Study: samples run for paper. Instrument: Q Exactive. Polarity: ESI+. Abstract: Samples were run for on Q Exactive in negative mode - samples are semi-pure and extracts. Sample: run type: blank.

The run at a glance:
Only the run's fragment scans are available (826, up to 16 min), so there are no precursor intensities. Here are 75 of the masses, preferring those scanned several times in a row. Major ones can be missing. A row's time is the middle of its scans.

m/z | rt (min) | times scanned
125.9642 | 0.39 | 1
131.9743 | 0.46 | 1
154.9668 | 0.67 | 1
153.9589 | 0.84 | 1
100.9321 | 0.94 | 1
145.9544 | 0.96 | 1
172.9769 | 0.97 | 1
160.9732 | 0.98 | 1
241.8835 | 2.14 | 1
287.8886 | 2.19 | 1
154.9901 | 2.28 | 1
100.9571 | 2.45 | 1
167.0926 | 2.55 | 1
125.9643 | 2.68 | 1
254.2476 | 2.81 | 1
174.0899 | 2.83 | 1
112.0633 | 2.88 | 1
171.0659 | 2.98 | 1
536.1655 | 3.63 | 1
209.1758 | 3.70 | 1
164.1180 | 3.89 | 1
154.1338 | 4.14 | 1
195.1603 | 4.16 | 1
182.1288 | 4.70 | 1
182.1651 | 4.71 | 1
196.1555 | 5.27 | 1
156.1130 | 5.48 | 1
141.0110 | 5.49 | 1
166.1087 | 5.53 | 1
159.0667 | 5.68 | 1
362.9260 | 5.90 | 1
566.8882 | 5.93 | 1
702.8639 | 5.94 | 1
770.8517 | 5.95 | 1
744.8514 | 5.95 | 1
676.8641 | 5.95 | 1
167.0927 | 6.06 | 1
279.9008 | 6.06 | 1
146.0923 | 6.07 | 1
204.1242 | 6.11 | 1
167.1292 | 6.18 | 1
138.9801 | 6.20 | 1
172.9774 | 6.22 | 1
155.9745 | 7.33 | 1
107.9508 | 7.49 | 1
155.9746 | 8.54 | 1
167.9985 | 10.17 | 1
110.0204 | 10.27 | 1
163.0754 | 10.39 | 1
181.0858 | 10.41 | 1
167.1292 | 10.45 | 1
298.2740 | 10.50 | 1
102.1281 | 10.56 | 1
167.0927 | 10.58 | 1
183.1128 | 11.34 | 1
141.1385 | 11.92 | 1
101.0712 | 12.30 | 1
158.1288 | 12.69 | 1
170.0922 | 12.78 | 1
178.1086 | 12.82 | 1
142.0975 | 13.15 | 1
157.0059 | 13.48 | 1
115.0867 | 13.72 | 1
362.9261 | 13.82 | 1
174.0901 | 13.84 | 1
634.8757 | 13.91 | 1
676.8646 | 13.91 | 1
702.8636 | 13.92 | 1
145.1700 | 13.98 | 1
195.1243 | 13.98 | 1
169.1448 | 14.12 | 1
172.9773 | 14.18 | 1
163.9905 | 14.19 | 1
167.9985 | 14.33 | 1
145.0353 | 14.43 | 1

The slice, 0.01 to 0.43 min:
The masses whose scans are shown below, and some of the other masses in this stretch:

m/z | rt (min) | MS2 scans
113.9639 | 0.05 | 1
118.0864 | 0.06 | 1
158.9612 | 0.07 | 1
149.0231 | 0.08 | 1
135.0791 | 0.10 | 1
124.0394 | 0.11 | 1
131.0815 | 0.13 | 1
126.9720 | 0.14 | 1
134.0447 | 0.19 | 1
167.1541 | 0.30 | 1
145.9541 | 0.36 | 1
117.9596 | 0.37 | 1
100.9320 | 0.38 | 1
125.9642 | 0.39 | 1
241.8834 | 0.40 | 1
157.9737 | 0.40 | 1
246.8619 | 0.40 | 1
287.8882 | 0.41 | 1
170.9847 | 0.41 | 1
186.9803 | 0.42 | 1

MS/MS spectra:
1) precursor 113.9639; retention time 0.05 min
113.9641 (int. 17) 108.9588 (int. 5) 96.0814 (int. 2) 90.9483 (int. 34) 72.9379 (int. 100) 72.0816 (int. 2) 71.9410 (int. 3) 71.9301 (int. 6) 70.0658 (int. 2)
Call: Reads as iron adduct ion (FeC2H4NO+). (p = 0.97)

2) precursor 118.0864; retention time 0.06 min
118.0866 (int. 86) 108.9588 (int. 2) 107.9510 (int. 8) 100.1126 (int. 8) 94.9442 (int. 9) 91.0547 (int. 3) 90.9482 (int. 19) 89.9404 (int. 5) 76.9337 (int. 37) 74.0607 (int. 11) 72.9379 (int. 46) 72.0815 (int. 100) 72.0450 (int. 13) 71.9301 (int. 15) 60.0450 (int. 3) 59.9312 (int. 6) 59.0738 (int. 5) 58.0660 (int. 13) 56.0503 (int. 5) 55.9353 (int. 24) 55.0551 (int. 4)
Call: Composition C5H12NO2+; not identified further.

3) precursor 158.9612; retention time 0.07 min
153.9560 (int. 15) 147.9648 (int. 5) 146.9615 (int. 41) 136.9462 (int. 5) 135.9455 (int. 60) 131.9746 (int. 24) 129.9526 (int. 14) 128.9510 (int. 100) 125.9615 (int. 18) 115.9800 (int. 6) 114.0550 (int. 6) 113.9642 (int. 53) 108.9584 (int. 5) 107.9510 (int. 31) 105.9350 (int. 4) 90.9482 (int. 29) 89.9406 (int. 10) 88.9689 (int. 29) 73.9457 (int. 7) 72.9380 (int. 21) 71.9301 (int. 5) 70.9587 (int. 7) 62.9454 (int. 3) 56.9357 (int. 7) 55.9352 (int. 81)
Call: Reads as inorganic or metal-containing ion. (p = 0.80)

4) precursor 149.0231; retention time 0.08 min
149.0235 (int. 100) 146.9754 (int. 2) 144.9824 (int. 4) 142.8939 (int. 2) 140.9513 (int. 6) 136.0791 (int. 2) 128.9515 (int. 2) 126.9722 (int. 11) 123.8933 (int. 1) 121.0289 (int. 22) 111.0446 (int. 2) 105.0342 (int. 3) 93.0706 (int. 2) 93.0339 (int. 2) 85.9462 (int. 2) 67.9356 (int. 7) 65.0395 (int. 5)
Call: Composition C8H5O3+; not identified further.

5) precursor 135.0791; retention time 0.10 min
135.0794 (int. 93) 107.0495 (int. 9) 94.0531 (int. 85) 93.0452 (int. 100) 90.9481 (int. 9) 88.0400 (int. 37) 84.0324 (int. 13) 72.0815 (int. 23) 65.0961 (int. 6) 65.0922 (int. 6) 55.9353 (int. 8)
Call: By mass alone: 88.0400 C3H6NO2+, 72.0815 C4H10N+.

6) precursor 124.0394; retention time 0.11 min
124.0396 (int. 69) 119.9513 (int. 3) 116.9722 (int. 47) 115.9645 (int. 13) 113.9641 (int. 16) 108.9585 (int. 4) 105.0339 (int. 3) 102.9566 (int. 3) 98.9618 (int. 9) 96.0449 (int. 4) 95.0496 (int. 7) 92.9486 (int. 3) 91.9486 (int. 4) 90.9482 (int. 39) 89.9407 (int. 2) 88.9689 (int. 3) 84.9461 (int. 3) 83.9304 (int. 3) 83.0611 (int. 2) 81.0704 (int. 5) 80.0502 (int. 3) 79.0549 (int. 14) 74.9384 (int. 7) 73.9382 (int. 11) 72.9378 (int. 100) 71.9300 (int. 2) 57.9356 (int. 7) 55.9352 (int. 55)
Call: Reads as inorganic or metal-containing ion. (p = 0.80)

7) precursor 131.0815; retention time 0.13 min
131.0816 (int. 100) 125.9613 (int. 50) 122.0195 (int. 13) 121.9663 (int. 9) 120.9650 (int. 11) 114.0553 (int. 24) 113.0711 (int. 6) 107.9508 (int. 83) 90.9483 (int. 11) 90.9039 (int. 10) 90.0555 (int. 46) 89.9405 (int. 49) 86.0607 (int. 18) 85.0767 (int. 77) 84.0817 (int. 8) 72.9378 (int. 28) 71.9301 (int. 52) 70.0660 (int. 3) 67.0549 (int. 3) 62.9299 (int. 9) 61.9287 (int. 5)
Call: Ion formula probably C5H11N2O2+.

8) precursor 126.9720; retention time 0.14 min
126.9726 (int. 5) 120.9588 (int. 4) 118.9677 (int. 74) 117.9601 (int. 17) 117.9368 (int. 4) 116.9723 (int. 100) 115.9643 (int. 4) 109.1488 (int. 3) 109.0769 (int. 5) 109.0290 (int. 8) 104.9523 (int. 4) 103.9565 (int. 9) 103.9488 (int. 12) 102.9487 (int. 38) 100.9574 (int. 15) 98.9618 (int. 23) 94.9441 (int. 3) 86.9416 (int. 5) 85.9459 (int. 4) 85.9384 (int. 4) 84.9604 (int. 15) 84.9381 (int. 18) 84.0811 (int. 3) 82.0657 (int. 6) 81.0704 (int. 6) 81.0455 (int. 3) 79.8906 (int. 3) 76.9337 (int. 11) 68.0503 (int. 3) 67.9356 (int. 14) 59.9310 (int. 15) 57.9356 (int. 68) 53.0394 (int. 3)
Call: Reads as inorganic or metal-containing ion. (p = 0.80)

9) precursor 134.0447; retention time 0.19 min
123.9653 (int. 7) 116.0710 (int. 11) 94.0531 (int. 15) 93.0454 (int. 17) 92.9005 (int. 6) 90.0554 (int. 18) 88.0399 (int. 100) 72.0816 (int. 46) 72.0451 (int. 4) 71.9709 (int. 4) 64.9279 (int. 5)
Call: [M+H]+ of C4H7NO4; best candidate, uncertain: Aspartic acid, NC(CC(=O)O)C(=O)O. (p = 0.65). Class: Carboxylic acids and derivatives.
Peak assignments:
72.0451 = C3H6NO+
88.0399 = C3H6NO2+
90.0554 = C3H8NO2+
Ranked candidates for C4H7NO4 [M+H]+:
Aspartic acid, NC(CC(=O)O)C(=O)O: 0.65
2-(carboxyamino)propanoic acid, CC(NC(=O)O)C(=O)O: 0.04
none of these: 0.31

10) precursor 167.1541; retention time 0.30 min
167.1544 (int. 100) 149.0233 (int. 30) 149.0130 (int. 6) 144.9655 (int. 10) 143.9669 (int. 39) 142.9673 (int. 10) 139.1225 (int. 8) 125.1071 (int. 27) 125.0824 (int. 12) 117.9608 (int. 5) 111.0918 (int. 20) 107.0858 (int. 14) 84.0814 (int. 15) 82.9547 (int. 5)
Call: Losses from the precursor: C2H4 to 139.1225, C3H6 to 125.1071, C4H8 to 111.0918. By mass alone: 84.0814 C5H10N+.

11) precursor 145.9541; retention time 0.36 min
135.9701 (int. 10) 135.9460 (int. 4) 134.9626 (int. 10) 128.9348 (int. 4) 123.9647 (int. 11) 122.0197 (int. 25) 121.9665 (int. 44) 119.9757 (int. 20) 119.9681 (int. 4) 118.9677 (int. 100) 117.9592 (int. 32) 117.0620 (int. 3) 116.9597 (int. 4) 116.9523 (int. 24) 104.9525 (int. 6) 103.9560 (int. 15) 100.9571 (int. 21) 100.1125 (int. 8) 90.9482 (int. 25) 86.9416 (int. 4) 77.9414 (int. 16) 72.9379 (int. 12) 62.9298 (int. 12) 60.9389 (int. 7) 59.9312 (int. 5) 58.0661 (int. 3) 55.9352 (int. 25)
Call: Reads as inorganic or metal-containing ion. (p = 0.80)

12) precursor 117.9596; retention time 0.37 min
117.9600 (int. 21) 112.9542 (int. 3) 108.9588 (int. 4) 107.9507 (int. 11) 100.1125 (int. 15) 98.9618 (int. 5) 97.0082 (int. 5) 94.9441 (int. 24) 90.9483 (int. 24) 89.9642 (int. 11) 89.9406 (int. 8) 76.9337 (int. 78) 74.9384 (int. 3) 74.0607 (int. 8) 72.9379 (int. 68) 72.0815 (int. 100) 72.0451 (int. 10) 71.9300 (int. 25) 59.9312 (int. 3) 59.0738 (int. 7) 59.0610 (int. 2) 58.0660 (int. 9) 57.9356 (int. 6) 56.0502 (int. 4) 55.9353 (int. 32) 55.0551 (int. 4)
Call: Reads as inorganic or metal-containing ion. (p = 0.80)

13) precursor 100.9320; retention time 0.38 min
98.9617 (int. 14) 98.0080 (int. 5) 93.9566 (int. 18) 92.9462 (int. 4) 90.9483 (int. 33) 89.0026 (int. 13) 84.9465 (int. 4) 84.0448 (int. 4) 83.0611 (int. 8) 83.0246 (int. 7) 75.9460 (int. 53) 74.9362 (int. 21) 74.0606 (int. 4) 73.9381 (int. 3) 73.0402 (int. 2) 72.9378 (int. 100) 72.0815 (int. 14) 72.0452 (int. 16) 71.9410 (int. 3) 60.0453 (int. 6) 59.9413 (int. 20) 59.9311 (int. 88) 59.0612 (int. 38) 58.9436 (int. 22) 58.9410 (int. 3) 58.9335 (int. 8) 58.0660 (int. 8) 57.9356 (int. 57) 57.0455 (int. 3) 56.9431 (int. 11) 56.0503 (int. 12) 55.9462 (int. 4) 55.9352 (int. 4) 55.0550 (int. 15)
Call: Reads as inorganic or metal-containing ion. (p = 0.80)

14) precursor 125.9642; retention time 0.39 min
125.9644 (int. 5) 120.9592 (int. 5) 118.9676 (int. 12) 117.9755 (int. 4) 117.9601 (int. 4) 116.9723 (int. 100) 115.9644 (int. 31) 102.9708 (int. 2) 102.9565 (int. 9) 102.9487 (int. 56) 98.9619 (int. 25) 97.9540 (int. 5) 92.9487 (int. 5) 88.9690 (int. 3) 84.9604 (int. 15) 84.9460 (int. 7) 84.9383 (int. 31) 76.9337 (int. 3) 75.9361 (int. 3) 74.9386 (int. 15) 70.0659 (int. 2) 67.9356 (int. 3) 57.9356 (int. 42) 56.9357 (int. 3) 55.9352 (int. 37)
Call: Reads as inorganic or metal-containing ion. (p = 0.80)

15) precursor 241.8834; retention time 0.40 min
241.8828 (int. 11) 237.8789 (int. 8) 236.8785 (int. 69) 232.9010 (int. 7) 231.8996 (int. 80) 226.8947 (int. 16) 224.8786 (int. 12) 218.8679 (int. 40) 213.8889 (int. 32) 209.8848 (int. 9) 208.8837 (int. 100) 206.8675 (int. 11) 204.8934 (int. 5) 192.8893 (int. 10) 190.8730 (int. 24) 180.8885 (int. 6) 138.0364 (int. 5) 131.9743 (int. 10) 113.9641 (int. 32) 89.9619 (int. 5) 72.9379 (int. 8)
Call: Reads as inorganic or metal-containing ion. (p = 0.80)

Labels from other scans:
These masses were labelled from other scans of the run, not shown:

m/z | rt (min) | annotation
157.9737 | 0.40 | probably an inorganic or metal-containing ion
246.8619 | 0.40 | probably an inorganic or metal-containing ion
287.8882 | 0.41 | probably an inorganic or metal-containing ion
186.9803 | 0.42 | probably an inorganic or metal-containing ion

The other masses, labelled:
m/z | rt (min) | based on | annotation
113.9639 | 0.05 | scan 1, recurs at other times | probably an iron adduct ion (perhaps background, or a peak's tail)
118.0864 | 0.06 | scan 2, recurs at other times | probably C5H12NO2+ (perhaps background, or a peak's tail)
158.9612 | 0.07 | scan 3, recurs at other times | probably an inorganic or metal-containing ion (perhaps background, or a peak's tail)
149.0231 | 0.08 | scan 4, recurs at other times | probably C8H5O3+ (perhaps background, or a peak's tail)
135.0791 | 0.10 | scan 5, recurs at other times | unknown (perhaps background, or a peak's tail)
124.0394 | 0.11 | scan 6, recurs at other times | probably an inorganic or metal-containing ion (perhaps background, or a peak's tail)
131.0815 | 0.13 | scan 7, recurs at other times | tentatively C5H11N2O2+ (perhaps background, or a peak's tail)
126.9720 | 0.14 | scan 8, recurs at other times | probably an inorganic or metal-containing ion (perhaps background, or a peak's tail)
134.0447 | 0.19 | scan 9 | tentatively Aspartic acid, C4H7NO4 [M+H]+
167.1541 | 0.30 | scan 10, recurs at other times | unknown (perhaps background, or a peak's tail)
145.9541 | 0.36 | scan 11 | probably an inorganic or metal-containing ion
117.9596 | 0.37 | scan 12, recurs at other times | probably an inorganic or metal-containing ion (perhaps background, or a peak's tail)
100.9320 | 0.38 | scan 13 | probably an inorganic or metal-containing ion
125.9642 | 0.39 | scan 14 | probably an inorganic or metal-containing ion
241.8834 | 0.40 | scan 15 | probably an inorganic or metal-containing ion
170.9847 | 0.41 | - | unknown